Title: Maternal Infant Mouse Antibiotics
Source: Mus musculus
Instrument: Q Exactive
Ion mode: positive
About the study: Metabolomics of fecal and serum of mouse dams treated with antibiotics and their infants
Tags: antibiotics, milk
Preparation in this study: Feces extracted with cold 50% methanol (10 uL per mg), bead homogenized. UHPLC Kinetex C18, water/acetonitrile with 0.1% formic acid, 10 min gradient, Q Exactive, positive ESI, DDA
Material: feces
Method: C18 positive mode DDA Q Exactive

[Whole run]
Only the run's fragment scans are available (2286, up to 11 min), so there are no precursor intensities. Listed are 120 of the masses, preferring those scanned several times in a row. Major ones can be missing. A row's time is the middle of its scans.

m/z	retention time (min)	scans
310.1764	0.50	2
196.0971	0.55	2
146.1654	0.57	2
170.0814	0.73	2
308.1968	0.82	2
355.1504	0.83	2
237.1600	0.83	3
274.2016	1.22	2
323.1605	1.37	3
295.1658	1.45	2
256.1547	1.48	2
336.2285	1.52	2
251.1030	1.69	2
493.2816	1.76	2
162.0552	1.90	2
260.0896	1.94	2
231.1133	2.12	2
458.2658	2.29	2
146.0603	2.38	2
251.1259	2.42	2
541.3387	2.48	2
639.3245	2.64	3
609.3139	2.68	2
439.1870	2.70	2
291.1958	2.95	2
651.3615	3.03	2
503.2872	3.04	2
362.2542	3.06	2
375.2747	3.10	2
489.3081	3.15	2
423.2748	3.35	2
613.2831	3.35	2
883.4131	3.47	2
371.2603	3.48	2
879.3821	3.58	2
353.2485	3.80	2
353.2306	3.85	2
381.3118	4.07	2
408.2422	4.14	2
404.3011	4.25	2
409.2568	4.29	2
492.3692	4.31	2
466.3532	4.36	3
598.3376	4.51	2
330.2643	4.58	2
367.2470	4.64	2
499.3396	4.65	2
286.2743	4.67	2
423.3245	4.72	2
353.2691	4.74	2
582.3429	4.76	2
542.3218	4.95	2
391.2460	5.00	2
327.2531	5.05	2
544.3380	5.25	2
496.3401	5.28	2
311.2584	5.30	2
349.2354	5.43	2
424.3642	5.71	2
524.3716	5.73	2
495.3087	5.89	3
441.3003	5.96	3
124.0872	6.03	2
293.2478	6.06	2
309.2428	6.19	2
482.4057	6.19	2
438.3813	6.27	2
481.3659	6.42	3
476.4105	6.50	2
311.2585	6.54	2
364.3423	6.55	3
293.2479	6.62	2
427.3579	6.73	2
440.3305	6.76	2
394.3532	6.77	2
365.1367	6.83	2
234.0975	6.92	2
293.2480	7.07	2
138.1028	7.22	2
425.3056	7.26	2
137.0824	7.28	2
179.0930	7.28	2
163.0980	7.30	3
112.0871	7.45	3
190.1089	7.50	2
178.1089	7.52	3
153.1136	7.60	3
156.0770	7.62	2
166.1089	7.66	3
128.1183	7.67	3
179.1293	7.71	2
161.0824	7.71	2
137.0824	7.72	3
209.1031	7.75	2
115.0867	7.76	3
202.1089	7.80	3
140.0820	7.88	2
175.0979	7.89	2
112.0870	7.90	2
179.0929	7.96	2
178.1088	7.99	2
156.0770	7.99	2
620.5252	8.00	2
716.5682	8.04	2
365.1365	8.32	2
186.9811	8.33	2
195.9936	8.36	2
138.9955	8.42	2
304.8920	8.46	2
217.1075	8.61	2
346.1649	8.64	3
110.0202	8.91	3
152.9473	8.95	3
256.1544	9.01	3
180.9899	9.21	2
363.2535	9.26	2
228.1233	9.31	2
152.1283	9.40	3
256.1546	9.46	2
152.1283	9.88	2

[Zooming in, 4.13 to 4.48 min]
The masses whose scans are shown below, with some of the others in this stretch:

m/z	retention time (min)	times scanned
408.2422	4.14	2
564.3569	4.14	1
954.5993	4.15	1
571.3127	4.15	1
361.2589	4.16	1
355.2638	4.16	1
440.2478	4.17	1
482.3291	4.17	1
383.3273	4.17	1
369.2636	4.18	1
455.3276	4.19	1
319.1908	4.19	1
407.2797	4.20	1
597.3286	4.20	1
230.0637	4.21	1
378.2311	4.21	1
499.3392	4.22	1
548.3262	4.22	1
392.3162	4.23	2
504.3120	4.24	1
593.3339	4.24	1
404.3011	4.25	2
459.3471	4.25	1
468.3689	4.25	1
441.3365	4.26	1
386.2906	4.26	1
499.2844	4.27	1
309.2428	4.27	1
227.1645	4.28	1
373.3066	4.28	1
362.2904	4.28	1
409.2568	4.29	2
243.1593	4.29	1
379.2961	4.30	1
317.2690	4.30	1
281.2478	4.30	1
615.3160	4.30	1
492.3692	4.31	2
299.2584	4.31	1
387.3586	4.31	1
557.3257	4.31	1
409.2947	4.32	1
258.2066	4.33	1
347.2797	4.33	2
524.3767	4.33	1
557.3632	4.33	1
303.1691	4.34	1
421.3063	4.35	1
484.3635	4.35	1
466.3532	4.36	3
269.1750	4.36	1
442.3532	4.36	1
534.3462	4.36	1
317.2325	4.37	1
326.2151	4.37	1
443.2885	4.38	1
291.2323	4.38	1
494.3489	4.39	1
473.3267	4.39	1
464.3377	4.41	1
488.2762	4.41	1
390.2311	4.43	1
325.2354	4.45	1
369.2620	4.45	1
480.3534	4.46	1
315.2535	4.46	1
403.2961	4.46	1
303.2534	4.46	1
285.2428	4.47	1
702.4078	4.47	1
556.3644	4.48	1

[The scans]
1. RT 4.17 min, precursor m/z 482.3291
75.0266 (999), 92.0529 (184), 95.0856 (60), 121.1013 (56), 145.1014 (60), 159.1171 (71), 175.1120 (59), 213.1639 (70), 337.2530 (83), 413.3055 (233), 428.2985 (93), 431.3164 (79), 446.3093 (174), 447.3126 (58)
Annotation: [M+H]+ of C27H47NO4S; a weak lead is CSCCNC(=O)CCC(C)C1CCC2C3C(O)CC4CC(O)CCC4(C)C3CC(O)C12C or something close to it. Estimated probability 0.51.
Fragment ions: 446.3093: C27H44NO2S+; 431.3164: C27H43O4+; 428.2985: C27H42NOS+; 413.3055: C27H41O3+; 337.2530: C24H33O+; 213.1639: C16H21+; 175.1120: C12H15O+; 159.1171: C12H15+; 145.1014: C11H13+; 95.0856: C7H11+; 92.0529: C3H10NS+; 75.0266: C3H7S+

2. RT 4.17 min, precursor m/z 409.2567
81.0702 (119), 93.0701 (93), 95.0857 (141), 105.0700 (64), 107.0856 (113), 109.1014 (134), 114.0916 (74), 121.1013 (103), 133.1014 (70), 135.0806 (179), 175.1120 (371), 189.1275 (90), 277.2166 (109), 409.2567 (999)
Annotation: Likely formula C21H38O6 ([M+Na]+, ion C21H38NaO6+). Another ion of the same compound would help confirm this. Estimated probability 0.88.
Fragment ions: 409.2567: precursor; 277.2166: C18H29O2+; 189.1275: C13H17O+; 175.1120: C12H15O+; 135.0806: C9H11O+; 133.1014: C10H13+; 109.1014: C8H13+; 107.0856: C8H11+; 105.0700: C8H9+; 95.0857: C7H11+; 93.0701: C7H9+; 81.0702: C6H9+

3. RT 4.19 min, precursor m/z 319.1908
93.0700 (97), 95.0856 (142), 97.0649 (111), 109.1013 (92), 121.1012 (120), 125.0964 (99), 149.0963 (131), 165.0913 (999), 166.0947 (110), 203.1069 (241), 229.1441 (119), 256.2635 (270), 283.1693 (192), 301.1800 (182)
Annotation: The ion is C19H27O4+. Estimated probability 1.00.
Fragment ions: 301.1800: C19H25O3+; 283.1693: C19H23O2+; 229.1441: C12H21O4+; 203.1069: C13H15O2+; 165.0913: C10H13O2+; 149.0963: C10H13O+; 125.0964: C8H13O+; 109.1013: C8H13+; 97.0649: C6H9O+; 95.0856: C7H11+; 93.0700: C7H9+

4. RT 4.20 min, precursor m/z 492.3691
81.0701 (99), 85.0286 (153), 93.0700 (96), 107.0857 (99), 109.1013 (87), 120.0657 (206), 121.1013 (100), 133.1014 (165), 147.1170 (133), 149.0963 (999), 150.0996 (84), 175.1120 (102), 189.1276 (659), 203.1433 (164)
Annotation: Best ion formula, uncertain: C29H50NO5+. Estimated probability 0.78.
Fragment ions: 203.1433: C14H19O+; 189.1276: C13H17O+; 175.1120: C12H15O+; 149.0963: C10H13O+; 147.1170: C11H15+; 133.1014: C10H13+; 109.1013: C8H13+; 107.0857: C8H11+; 93.0700: C7H9+; 85.0286: C4H5O2+; 81.0701: C6H9+

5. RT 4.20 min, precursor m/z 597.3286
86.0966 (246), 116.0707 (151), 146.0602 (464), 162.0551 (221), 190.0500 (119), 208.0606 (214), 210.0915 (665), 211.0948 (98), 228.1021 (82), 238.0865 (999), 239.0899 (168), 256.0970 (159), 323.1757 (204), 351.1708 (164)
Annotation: Best ion formula, uncertain: C32H45N4O7+. Another ion of the same compound would help confirm this. Estimated probability 0.78.
Fragment ions: 351.1708: C21H23N2O3+; 323.1757: C20H23N2O2+; 256.0970: C15H14NO3+; 238.0865: C15H12NO2+; 228.1021: C14H14NO2+; 210.0915: C14H12NO+; 208.0606: C10H10NO4+; 190.0500: C10H8NO3+; 162.0551: C9H8NO2+; 146.0602: C9H8NO+; 116.0707: C5H10NO2+; 86.0966: C5H12N+

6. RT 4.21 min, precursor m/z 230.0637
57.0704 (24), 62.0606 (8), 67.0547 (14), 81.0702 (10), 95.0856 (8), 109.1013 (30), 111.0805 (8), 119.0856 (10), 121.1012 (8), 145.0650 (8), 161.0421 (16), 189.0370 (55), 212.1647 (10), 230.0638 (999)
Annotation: Best ion formula, uncertain: C13H12NOS+.

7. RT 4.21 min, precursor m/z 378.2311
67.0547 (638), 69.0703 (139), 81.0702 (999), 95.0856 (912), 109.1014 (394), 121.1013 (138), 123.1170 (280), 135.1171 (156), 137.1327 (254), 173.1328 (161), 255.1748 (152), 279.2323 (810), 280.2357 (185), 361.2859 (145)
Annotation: Likely formula C18H32O5S ([M+NH4]+, ion C18H36NO5S+). Estimated probability 0.80.
Fragment ions: 279.2323: C18H31O2+; 173.1328: C13H17+; 137.1327: C10H17+; 135.1171: C10H15+; 123.1170: C9H15+; 109.1014: C8H13+; 95.0856: C7H11+; 81.0702: C6H9+; 69.0703: C5H9+; 67.0547: C5H7+

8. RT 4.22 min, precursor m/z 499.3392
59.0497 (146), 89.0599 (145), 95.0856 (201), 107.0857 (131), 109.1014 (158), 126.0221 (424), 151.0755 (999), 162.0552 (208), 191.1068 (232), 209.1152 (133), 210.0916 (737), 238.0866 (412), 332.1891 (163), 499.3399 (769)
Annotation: Likely formula C29H48O5 ([M+Na]+, ion C29H48NaO5+). Another ion of the same compound would help confirm this. Estimated probability 0.77.
Fragment ions: 499.3399: precursor; 209.1152: C10H18NaO3+; 191.1068: C12H15O2+; 151.0755: C9H11O2+; 109.1014: C8H13+; 107.0857: C8H11+; 95.0856: C7H11+; 59.0497: C3H7O+

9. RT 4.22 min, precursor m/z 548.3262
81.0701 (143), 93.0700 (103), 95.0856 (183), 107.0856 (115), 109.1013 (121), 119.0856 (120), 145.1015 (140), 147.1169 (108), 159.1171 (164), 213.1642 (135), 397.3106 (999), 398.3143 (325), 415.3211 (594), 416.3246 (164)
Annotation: Likely formula C27H46O8S ([M+NH4]+, ion C27H50NO8S+).

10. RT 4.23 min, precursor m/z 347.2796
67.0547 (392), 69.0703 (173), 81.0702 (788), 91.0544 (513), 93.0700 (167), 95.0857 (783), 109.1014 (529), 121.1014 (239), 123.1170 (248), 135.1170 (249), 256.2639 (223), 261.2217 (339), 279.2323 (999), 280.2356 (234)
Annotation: Likely formula C19H38O5 ([M+H]+, ion C19H39O5+). Estimated probability 0.97. Class: Fatty Acyls.
Fragment ions: 279.2323: C18H31O2+; 261.2217: C18H29O+; 135.1170: C10H15+; 123.1170: C9H15+; 109.1014: C8H13+; 95.0857: C7H11+; 93.0700: C7H9+; 91.0544: C7H7+; 81.0702: C6H9+; 69.0703: C5H9+; 67.0547: C5H7+
Ranked candidates for C19H38O5 [M+H]+: methyl 9,10,18-trihydroxyoctadecanoate, COC(=O)CCCCCCCC(O)C(O)CCCCCCCCO: 0.04; 9,18-dihydroxy-10-methoxyoctadecanoic acid, COC(CCCCCCCCO)C(O)CCCCCCCC(=O)O: 0.04; 10,18-dihydroxy-9-methoxyoctadecanoic acid, COC(CCCCCCCC(=O)O)C(O)CCCCCCCCO: 0.04; something else: 0.88

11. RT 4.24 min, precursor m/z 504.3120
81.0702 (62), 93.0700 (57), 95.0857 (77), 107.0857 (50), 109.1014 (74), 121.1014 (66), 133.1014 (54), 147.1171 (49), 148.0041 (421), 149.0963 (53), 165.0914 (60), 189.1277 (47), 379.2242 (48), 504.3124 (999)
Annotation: Appears at about the same time as scan 1, and the two masses fit one molecule, C27H47NO4S, as [M+H]+ there and [M+Na]+ here. [M+Na]+ of C27H47NO4S; a weak lead is CSCCNC(=O)CCC(C)C1CCC2C3C(O)CC4CC(O)CCC4(C)C3CC(O)C12C or something close to it. Estimated probability 0.50. Class: Steroids and steroid derivatives. Another ion of the same compound would help confirm this.
Fragment ions: 504.3124: precursor; 189.1277: C13H17O+; 165.0914: C10H13O2+; 149.0963: C10H13O+; 147.1171: C11H15+; 133.1014: C10H13+; 109.1014: C8H13+; 107.0857: C8H11+; 95.0857: C7H11+; 93.0700: C7H9+; 81.0702: C6H9+

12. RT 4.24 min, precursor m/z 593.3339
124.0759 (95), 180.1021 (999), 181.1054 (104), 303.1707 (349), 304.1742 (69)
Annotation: [M+H]+ of C33H44N4O6; best candidate, uncertain: Urobilinogen, CCC1=C(C)C(Cc2[nH]c(Cc3[nH]c(CC4NC(=O)C(C)=C4CC)c(C)c3CCC(=O)O)c(CCC(=O)O)c2C)NC1=O. Estimated probability 0.64. Class: Tetrapyrroles and derivatives.
Fragment ions: 303.1707: C17H23N2O3+; 180.1021: C10H14NO2+; 124.0759: C7H10NO+
Ranked candidates for C33H44N4O6 [M+H]+: Urobilinogen, CCC1=C(C)C(Cc2[nH]c(Cc3[nH]c(CC4NC(=O)C(C)=C4CC)c(C)c3CCC(=O)O)c(CCC(=O)O)c2C)NC1=O: 0.64; CCC1=C(C)C(Cc2[nH]c(Cc3[nH]c(CC4NC(=O)C(CC)=C4C)c(C)c3CCC(=O)O)c(CCC(=O)O)c2C)NC1=O: 0.06; something else: 0.30

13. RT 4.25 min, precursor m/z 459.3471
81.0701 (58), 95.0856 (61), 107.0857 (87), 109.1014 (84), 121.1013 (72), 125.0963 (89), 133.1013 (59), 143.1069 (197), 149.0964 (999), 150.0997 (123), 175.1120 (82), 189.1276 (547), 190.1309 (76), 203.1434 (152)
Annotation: Best ion formula, uncertain: C29H47O4+. Estimated probability 0.74.
Fragment ions: 203.1434: C14H19O+; 189.1276: C13H17O+; 175.1120: C12H15O+; 149.0964: C10H13O+; 143.1069: C8H15O2+; 133.1013: C10H13+; 125.0963: C8H13O+; 109.1014: C8H13+; 107.0857: C8H11+; 95.0856: C7H11+; 81.0701: C6H9+

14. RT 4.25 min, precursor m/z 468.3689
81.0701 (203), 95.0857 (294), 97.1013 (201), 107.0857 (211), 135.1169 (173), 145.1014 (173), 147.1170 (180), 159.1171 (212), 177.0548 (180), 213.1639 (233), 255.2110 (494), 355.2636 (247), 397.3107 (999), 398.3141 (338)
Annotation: [M+NH4]+ of C27H46O5; probably trihydroxycholestanoic acid, CC(CCCC(C)C1CCC2C3C(O)CC4CC(O)CCC4(C)C3CC(O)C12C)C(=O)O or a near isomer. Estimated probability 0.77. Class: Steroids and steroid derivatives.
Fragment ions: 397.3107: C27H41O2+; 355.2636: C24H35O2+; 255.2110: C19H27+; 213.1639: C16H21+; 177.0548: C10H9O3+; 159.1171: C12H15+; 147.1170: C11H15+; 145.1014: C11H13+; 135.1169: C10H15+; 107.0857: C8H11+; 97.1013: C7H13+; 95.0857: C7H11+; 81.0701: C6H9+

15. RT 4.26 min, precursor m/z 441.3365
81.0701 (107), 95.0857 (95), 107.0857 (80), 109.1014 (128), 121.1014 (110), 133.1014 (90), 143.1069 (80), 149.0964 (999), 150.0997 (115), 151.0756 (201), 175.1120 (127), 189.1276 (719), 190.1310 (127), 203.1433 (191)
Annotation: The ion is C29H45O3+. Estimated probability 0.93. Class: Prenol lipids.
Fragment ions: 203.1433: C14H19O+; 189.1276: C13H17O+; 175.1120: C12H15O+; 151.0756: C9H11O2+; 149.0964: C10H13O+; 143.1069: C8H15O2+; 133.1014: C10H13+; 109.1014: C8H13+; 107.0857: C8H11+; 95.0857: C7H11+; 81.0701: C6H9+

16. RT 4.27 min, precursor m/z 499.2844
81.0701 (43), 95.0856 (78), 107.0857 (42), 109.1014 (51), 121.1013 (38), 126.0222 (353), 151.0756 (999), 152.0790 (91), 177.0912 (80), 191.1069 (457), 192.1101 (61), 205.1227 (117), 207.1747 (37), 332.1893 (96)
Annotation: Best ion formula, uncertain: C25H43N2O6S+. Another ion of the same compound would help confirm this. Estimated probability 0.76.
Fragment ions: 332.1893: C16H30NO4S+; 205.1227: C13H17O2+; 191.1069: C12H15O2+; 177.0912: C11H13O2+; 151.0756: C9H11O2+; 126.0222: C2H8NO3S+; 109.1014: C8H13+; 107.0857: C8H11+; 95.0856: C7H11+; 81.0701: C6H9+

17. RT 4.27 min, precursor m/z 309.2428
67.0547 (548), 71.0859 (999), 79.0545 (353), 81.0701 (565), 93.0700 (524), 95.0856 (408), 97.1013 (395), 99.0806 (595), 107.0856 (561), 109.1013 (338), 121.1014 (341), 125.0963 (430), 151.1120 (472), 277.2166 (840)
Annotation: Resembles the [M+H]+ spectrum of FA 18:3;O (m/z 295.2268); the precursor differs by +CH2. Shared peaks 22, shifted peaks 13. So [M+H]+ of C19H32O3. Most simply one more CH2 (methylated form or homolog), position undetermined. The scaffold is a hypothesis.
Fragment ions: 277.2166: C18H29O2+; 151.1120: C10H15O+; 125.0963: C8H13O+; 109.1013: C8H13+; 107.0856: C8H11+; 99.0806: C6H11O+; 97.1013: C7H13+; 95.0856: C7H11+; 93.0700: C7H9+; 81.0701: C6H9+; 79.0545: C6H7+; 71.0859: C5H11+; 67.0547: C5H7+

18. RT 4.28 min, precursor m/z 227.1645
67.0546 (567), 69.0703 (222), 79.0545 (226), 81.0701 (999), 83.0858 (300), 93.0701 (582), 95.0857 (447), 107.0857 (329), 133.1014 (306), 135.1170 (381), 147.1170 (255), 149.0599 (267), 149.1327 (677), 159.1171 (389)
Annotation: The ion is C13H23O3+. Estimated probability 1.00. Class: Fatty Acyls.
Fragment ions: 159.1171: C12H15+; 149.1327: C11H17+; 147.1170: C11H15+; 135.1170: C10H15+; 133.1014: C10H13+; 107.0857: C8H11+; 95.0857: C7H11+; 93.0701: C7H9+; 83.0858: C6H11+; 81.0701: C6H9+; 79.0545: C6H7+; 69.0703: C5H9+; 67.0546: C5H7+

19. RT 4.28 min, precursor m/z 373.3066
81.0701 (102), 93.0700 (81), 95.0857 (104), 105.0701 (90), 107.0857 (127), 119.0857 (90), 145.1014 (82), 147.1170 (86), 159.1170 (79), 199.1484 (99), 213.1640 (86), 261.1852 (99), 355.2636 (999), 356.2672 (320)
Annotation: The ion is C20H41N2O4+. This scan alone may not settle the call. Some main peaks are unassigned, so the spectrum may be mixed.

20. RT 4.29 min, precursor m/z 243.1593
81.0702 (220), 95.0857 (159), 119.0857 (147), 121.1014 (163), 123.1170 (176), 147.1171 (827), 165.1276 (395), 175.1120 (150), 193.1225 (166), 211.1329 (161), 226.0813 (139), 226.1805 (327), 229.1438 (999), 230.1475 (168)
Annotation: A weak lead: FA 12:2;O2 methyl ester, C13H22O4, [M+H]+. Estimated probability 0.52.
Fragment ions: 229.1438: C12H21O4+; 211.1329: C12H19O3+; 193.1225: C12H17O2+; 175.1120: C12H15O+; 165.1276: C11H17O+; 147.1171: C11H15+; 123.1170: C9H15+; 119.0857: C9H11+; 95.0857: C7H11+; 81.0702: C6H9+

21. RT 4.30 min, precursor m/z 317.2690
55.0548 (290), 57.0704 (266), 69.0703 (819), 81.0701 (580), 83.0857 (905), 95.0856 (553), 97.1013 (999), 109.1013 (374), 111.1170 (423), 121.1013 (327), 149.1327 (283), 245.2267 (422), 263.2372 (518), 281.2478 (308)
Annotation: [M+H]+ of C18H36O4; probably 9,10-Dihydroxystearic acid, CCCCCCCCC(O)C(O)CCCCCCCC(=O)O or a near isomer. Estimated probability 0.84. Class: Fatty Acyls.
Fragment ions: 281.2478: C18H33O2+; 263.2372: C18H31O+; 245.2267: C18H29+; 149.1327: C11H17+; 111.1170: C8H15+; 109.1013: C8H13+; 97.1013: C7H13+; 95.0856: C7H11+; 83.0857: C6H11+; 81.0701: C6H9+; 69.0703: C5H9+; 57.0704: C4H9+; 55.0548: C4H7+

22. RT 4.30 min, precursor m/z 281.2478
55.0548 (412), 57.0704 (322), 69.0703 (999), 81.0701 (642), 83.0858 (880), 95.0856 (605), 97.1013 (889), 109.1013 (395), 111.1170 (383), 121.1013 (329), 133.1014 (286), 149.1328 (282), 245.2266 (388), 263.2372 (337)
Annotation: Comes out with scan 21, and together they fit one molecule, C18H36O4, as [M+H]+ there and [M+H-2H2O]+ here. So this ion is probably C18H33O2+.
Fragment ions: 263.2372: C18H31O+; 245.2266: C18H29+; 149.1328: C11H17+; 133.1014: C10H13+; 111.1170: C8H15+; 109.1013: C8H13+; 97.1013: C7H13+; 95.0856: C7H11+; 83.0858: C6H11+; 81.0701: C6H9+; 69.0703: C5H9+; 57.0704: C4H9+; 55.0548: C4H7+

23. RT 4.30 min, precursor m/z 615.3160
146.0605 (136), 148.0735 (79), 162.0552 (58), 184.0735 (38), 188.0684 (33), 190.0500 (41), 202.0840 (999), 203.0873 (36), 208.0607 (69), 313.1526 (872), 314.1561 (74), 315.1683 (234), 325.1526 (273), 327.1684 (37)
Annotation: Appears at about the same time as scan 12, and together they fit one molecule, C33H44N4O6, as [M+H]+ there and [M+Na]+ here. [M+Na]+ of C33H44N4O6, probably Urobilinogen, CCC1=C(C)C(Cc2[nH]c(Cc3[nH]c(CC4NC(=O)C(C)=C4CC)c(C)c3CCC(=O)O)c(CCC(=O)O)c2C)NC1=O. Estimated probability 0.72.
Fragment ions: 325.1526: C17H22N2NaO3+; 315.1683: C16H24N2NaO3+; 313.1526: C16H22N2NaO3+; 208.0607: C10H10NO4+; 202.0840: C10H13NNaO2+; 190.0500: C10H8NO3+; 162.0552: C9H8NO2+; 148.0735: C7H11NNaO+; 146.0605: C9H8NO+
Ranked candidates for C33H44N4O6 [M+Na]+: Urobilinogen, CCC1=C(C)C(Cc2[nH]c(Cc3[nH]c(CC4NC(=O)C(C)=C4CC)c(C)c3CCC(=O)O)c(CCC(=O)O)c2C)NC1=O: 0.72; CCC1=C(C)C(Cc2[nH]c(Cc3[nH]c(CC4NC(=O)C(CC)=C4C)c(C)c3CCC(=O)O)c(CCC(=O)O)c2C)NC1=O: 0.08; something else: 0.20

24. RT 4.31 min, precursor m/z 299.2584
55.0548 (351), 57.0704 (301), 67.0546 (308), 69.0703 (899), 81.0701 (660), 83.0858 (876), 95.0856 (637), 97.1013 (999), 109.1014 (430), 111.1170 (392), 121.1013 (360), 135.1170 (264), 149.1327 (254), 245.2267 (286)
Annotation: Comes out with scan 21, and together they fit one molecule, C18H36O4, as [M+H]+ there and [M+H-H2O]+ here. The ion is then C18H35O3+.
Fragment ions: 245.2267: C18H29+; 149.1327: C11H17+; 135.1170: C10H15+; 111.1170: C8H15+; 109.1014: C8H13+; 97.1013: C7H13+; 95.0856: C7H11+; 83.0858: C6H11+; 81.0701: C6H9+; 69.0703: C5H9+; 67.0546: C5H7+; 57.0704: C4H9+; 55.0548: C4H7+

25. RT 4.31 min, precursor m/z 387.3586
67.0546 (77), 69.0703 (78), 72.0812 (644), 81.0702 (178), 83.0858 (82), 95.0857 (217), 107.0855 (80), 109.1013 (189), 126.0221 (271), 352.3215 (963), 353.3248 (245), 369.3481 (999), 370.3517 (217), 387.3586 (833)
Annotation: Likely formula C22H46N2O3 ([M+H]+, ion C22H47N2O3+). Estimated probability 0.95.
Fragment ions: 387.3586: precursor; 369.3481: C22H45N2O2+; 352.3215: C22H42NO2+; 109.1013: C8H13+; 107.0855: C8H11+; 95.0857: C7H11+; 83.0858: C6H11+; 81.0702: C6H9+; 72.0812: C4H10N+; 69.0703: C5H9+; 67.0546: C5H7+
Ranked candidates for C22H46N2O3 [M+H]+: CCCCCCCCC(O)C(O)CCCCCCCC(=O)NCCCCN (in silico): 0.11; something else: 0.89

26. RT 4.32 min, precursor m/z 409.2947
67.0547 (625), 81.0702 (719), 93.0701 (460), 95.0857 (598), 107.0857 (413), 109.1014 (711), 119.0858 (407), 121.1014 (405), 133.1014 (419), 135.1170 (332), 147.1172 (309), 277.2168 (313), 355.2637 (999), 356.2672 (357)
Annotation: Best ion formula, uncertain: C24H41O5+. Estimated probability 0.84.
Fragment ions: 355.2637: C24H35O2+; 277.2168: C18H29O2+; 147.1172: C11H15+; 135.1170: C10H15+; 133.1014: C10H13+; 119.0858: C9H11+; 109.1014: C8H13+; 107.0857: C8H11+; 95.0857: C7H11+; 93.0701: C7H9+; 81.0702: C6H9+; 67.0547: C5H7+
Ranked candidates for C24H40O5 [M+H]+: Muricholic acid, CC(CCC(=O)O)C1CCC2C3C(O)C(O)C4CC(O)CCC4(C)C3CCC12C: 0.07; cholic acid, CC(CCC(=O)O)C1CCC2C3C(O)CC4CC(O)CCC4(C)C3CC(O)C12C: 0.03; something else: 0.90

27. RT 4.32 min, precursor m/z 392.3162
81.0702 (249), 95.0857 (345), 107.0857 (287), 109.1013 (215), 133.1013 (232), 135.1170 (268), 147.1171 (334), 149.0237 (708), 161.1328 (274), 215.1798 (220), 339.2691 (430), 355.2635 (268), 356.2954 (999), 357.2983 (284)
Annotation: Likely formula C24H41NO3 ([M+H]+, ion C24H42NO3+). Estimated probability 0.73.
Fragment ions: 356.2954: C24H38NO+; 339.2691: C24H35O+; 215.1798: C16H23+; 161.1328: C12H17+; 149.0237: C8H5O3+; 147.1171: C11H15+; 135.1170: C10H15+; 133.1013: C10H13+; 109.1013: C8H13+; 107.0857: C8H11+; 95.0857: C7H11+; 81.0702: C6H9+
Ranked candidates for C24H41NO3 [M+H]+: CC(CCC(N)=O)C1CCC2C3CCC4CC(O)CCC4(C)C3CC(O)C12C: 0.27; CC(CCC(N)=O)C1CCC2C3C(O)CC4CC(O)CCC4(C)C3CCC12C: 0.07; something else: 0.66

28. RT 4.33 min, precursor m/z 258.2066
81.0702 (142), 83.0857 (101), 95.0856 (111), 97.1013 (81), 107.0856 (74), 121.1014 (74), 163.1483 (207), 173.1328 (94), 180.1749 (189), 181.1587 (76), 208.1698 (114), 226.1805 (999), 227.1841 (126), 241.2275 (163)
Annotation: Likely formula C14H27NO3 ([M+H]+, ion C14H28NO3+). Estimated probability 0.96. Class: Fatty Acyls.
Fragment ions: 226.1805: C13H24NO2+; 208.1698: C13H22NO+; 181.1587: C12H21O+; 180.1749: C12H22N+; 173.1328: C13H17+; 163.1483: C12H19+; 107.0856: C8H11+; 97.1013: C7H13+; 95.0856: C7H11+; 83.0857: C6H11+; 81.0702: C6H9+
Ranked candidates for C14H27NO3 [M+H]+: COC(=O)CCCCCCCCCCCC(N)=O (in silico): 0.09; 14-amino-14-oxotetradecanoic acid, NC(=O)CCCCCCCCCCCCC(=O)O (in silico): 0.03; something else: 0.88

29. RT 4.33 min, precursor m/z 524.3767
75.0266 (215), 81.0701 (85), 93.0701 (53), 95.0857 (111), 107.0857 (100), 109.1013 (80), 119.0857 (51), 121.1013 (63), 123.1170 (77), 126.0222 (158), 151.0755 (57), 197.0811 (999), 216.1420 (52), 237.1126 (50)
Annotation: Ranked ion formulas (unconfirmed): C30H54NO4S+ 0.81. The first would be C30H53NO4S as [M+H]+. Assuming C30H54NO4S+: assigned product ions: 237.1126 C13H17O4+, 216.1420 C11H22NOS+, 197.0811 C10H13O4+, 151.0755 C9H11O2+, 126.0222 C2H8NO3S+, 123.1170 C9H15+, 119.0857 C9H11+, 109.1013 C8H13+, 107.0857 C8H11+, 95.0857 C7H11+, 93.0701 C7H9+, 81.0701 C6H9+, 75.0266 C3H7S+.

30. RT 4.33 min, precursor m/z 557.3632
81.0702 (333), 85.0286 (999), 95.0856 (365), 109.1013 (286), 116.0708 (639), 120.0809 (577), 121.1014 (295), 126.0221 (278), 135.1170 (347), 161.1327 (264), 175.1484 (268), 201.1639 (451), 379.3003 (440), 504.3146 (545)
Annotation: Best ion formula, uncertain: C29H53N2O6S+. Estimated probability 0.59.
Fragment ions: 504.3146: C29H46NO4S+; 201.1639: C15H21+; 175.1484: C13H19+; 161.1327: C12H17+; 135.1170: C10H15+; 126.0221: C2H8NO3S+; 120.0809: C8H10N+; 116.0708: C5H10NO2+; 109.1013: C8H13+; 95.0856: C7H11+; 85.0286: C4H5O2+; 81.0702: C6H9+

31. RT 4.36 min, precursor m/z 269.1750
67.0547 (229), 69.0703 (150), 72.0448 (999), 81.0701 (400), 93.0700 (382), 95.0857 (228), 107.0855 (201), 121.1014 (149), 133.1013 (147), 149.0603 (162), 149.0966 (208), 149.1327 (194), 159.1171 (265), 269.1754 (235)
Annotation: The ion is C15H25O4+. Estimated probability 1.00.
Fragment ions: 269.1754: precursor; 159.1171: C12H15+; 149.1327: C11H17+; 149.0966: C10H13O+; 133.1013: C10H13+; 107.0855: C8H11+; 95.0857: C7H11+; 93.0700: C7H9+; 81.0701: C6H9+; 69.0703: C5H9+; 67.0547: C5H7+

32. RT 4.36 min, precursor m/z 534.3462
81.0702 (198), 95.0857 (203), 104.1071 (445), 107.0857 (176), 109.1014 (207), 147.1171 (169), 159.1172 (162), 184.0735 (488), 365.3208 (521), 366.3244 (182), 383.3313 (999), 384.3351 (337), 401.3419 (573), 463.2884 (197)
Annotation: Small ions: 159.1172 C12H15+, 147.1171 C11H15+, 109.1014 C8H13+, 107.0857 C8H11+, 104.1071 C5H14NO+, 95.0857 C7H11+, 81.0702 C6H9+. Often a marker: 104.1071 (choline); isomers are possible.

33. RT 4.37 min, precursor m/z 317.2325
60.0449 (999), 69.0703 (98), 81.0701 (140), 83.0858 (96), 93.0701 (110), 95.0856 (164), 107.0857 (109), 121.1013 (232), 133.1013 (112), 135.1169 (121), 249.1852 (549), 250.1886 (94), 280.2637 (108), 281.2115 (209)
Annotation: Likely formula C17H32O5 ([M+H]+, ion C17H33O5+). Estimated probability 0.77.
Fragment ions: 281.2115: C17H29O3+; 249.1852: C16H25O2+; 135.1169: C10H15+; 133.1013: C10H13+; 107.0857: C8H11+; 95.0856: C7H11+; 93.0701: C7H9+; 83.0858: C6H11+; 81.0701: C6H9+; 69.0703: C5H9+

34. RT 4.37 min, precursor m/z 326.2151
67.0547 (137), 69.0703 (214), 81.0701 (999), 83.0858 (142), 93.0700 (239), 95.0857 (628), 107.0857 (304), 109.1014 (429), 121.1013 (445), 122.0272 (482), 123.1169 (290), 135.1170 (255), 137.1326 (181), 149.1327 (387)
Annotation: [M+H]+ of C18H31NO2S; best candidate, uncertain: S-farnesylcysteine, CC(C)=CCCC(C)=CCCC(C)=CCSCC(N)C(=O)O. Estimated probability 0.69. Class: Prenol lipids.
Fragment ions: 149.1327: C11H17+; 137.1326: C10H17+; 135.1170: C10H15+; 123.1169: C9H15+; 122.0272: C3H8NO2S+; 109.1014: C8H13+; 107.0857: C8H11+; 95.0857: C7H11+; 93.0700: C7H9+; 83.0858: C6H11+; 81.0701: C6H9+; 69.0703: C5H9+; 67.0547: C5H7+
Ranked candidates for C18H31NO2S [M+H]+: S-farnesylcysteine, CC(C)=CCCC(C)=CCCC(C)=CCSCC(N)C(=O)O: 0.69; CC(C)=CCCC(C)=CCCC(C)=CCNC(CS)C(=O)O: 0.08; something else: 0.23

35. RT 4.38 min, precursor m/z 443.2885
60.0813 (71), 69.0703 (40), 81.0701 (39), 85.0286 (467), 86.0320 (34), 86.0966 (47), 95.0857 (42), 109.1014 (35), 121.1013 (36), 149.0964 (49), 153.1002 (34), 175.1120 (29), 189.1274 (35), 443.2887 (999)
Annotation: Small ions: 149.0964 C10H13O+, 109.1014 C8H13+, 95.0857 C7H11+, 86.0966 C5H12N+, 85.0286 C4H5O2+, 81.0701 C6H9+, 69.0703 C5H9+, 60.0813 C3H10N+. Often a marker: 85.0286 (the acylcarnitine marker); isomers are possible.

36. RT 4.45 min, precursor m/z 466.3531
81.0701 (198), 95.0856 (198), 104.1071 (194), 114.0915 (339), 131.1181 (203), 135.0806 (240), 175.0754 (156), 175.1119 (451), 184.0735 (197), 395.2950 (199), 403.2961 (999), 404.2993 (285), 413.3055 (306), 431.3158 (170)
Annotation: The ion is C27H48NO5+. Estimated probability 0.97. Class: Steroids and steroid derivatives. This scan alone may not settle the call.
Fragment ions: 431.3158: C27H43O4+; 413.3055: C27H41O3+; 395.2950: C27H39O2+; 175.1119: C12H15O+; 175.0754: C11H11O2+; 135.0806: C9H11O+; 95.0856: C7H11+; 81.0701: C6H9+

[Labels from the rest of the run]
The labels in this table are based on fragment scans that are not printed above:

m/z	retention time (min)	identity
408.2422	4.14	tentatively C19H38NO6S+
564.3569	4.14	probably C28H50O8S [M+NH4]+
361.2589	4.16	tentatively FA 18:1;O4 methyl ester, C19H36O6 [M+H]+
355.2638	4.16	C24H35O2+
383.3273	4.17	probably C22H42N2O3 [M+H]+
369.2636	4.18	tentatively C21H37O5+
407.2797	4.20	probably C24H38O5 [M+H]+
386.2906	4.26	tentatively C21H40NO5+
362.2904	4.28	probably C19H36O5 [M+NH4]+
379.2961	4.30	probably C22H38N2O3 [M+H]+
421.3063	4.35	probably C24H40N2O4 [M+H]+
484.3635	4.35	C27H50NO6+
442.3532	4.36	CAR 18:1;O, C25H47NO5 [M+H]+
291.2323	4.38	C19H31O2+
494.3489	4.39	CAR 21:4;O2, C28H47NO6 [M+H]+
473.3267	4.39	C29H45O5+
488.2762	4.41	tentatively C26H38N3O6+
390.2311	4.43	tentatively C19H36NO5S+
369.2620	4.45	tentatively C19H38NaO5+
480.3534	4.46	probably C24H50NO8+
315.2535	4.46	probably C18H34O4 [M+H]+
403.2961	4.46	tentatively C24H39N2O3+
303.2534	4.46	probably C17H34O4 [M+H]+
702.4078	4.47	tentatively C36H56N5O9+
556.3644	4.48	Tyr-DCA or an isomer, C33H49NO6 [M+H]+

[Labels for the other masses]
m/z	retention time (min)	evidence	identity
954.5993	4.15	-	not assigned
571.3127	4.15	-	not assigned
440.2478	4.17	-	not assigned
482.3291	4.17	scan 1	tentatively CSCCNC(=O)CCC(C)C1CCC2C3C(O)CC4CC(O)CCC4(C)C3CC(O)C12C or an isomer, C27H47NO4S [M+H]+
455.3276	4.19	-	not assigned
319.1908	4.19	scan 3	C19H27O4+
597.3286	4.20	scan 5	tentatively C32H45N4O7+
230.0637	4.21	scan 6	tentatively C13H12NOS+
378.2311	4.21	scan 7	probably C18H32O5S [M+NH4]+
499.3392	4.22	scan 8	probably C29H48O5 [M+Na]+
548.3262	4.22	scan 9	probably C27H46O8S [M+NH4]+
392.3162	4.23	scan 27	probably C24H41NO3 [M+H]+
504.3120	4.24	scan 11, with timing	probably [M+Na]+ of the molecule that gives 482.3291 (C27H47NO4S)
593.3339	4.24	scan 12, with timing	probably [M+H]+ of the molecule that gives 615.3160 (likely Urobilinogen)
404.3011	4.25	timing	probably [M+NH4]+ of the molecule that gives 409.2568 (C21H38O6)
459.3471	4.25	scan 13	tentatively C29H47O4+
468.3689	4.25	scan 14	likely trihydroxycholestanoic acid or an isomer, C27H46O5 [M+NH4]+
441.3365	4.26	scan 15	C29H45O3+
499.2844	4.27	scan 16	tentatively C25H43N2O6S+
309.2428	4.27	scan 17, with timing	probably [M+H-2H2O]+ of the molecule that gives 362.2904 (C19H36O5)
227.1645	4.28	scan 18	C13H23O3+
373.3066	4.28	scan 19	probably C20H41N2O4+ (the spectrum may be mixed)
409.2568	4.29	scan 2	probably C21H38O6 [M+Na]+
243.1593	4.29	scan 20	tentatively FA 12:2;O2 methyl ester, C13H22O4 [M+H]+
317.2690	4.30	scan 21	likely 9,10-Dihydroxystearic acid or an isomer, C18H36O4 [M+H]+
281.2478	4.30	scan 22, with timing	probably [M+H-2H2O]+ of the molecule that gives 317.2690 (likely 9,10-Dihydroxystearic acid or an isomer)
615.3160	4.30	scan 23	likely Urobilinogen, C33H44N4O6 [M+Na]+
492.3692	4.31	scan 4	tentatively C29H50NO5+
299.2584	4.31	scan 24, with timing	probably [M+H-H2O]+ of the molecule that gives 317.2690 (likely 9,10-Dihydroxystearic acid or an isomer)
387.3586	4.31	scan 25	probably C22H46N2O3 [M+H]+
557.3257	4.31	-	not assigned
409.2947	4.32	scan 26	tentatively C24H41O5+
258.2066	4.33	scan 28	probably C14H27NO3 [M+H]+
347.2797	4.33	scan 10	probably C19H38O5 [M+H]+
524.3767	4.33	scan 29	not assigned
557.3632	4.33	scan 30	tentatively C29H53N2O6S+
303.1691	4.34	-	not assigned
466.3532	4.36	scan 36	probably C27H48NO5+
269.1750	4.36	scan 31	C15H25O4+
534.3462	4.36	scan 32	not assigned
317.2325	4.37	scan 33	probably C17H32O5 [M+H]+
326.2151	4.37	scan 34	tentatively S-farnesylcysteine, C18H31NO2S [M+H]+
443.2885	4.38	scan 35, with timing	probably [M+Na]+ of the molecule that gives 421.3063 (C24H40N2O4)
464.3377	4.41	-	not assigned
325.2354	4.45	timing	probably [M+Na]+ of the molecule that gives 303.2534 (C17H34O4)
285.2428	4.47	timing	probably [M+H-H2O]+ of the molecule that gives 303.2534 (C17H34O4)

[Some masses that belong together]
- At 4.17 min, 2 masses probably come from one molecule, tentatively CSCCNC(=O)CCC(C)C1CCC2C3C(O)CC4CC(O)CCC4(C)C3CC(O)C12C or an isomer (C27H47NO4S): 482.3291 [M+H]+ and 504.3120 [M+Na]+.
- At 4.28 min, 2 masses probably come from one molecule, C19H36O5: 362.2904 [M+NH4]+ and 309.2428 [M+H-2H2O]+.
- At 4.29 min, 2 masses probably come from one molecule, C21H38O6: 409.2568 [M+Na]+ and 404.3011 [M+NH4]+.
- At 4.30 min, 3 masses probably come from one molecule, likely 9,10-Dihydroxystearic acid or an isomer (C18H36O4): 317.2690 [M+H]+, 299.2584 [M+H-H2O]+ and 281.2478 [M+H-2H2O]+.
- At 4.30 min, 2 masses probably come from one molecule, likely Urobilinogen (C33H44N4O6): 615.3160 [M+Na]+ and 593.3339 [M+H]+.
- At 4.35 min, 2 masses probably come from one molecule, C24H40N2O4: 421.3063 [M+H]+ and 443.2885 [M+Na]+.
- At 4.46 min, 3 masses probably come from one molecule, C17H34O4: 303.2534 [M+H]+, 325.2354 [M+Na]+ and 285.2428 [M+H-H2O]+.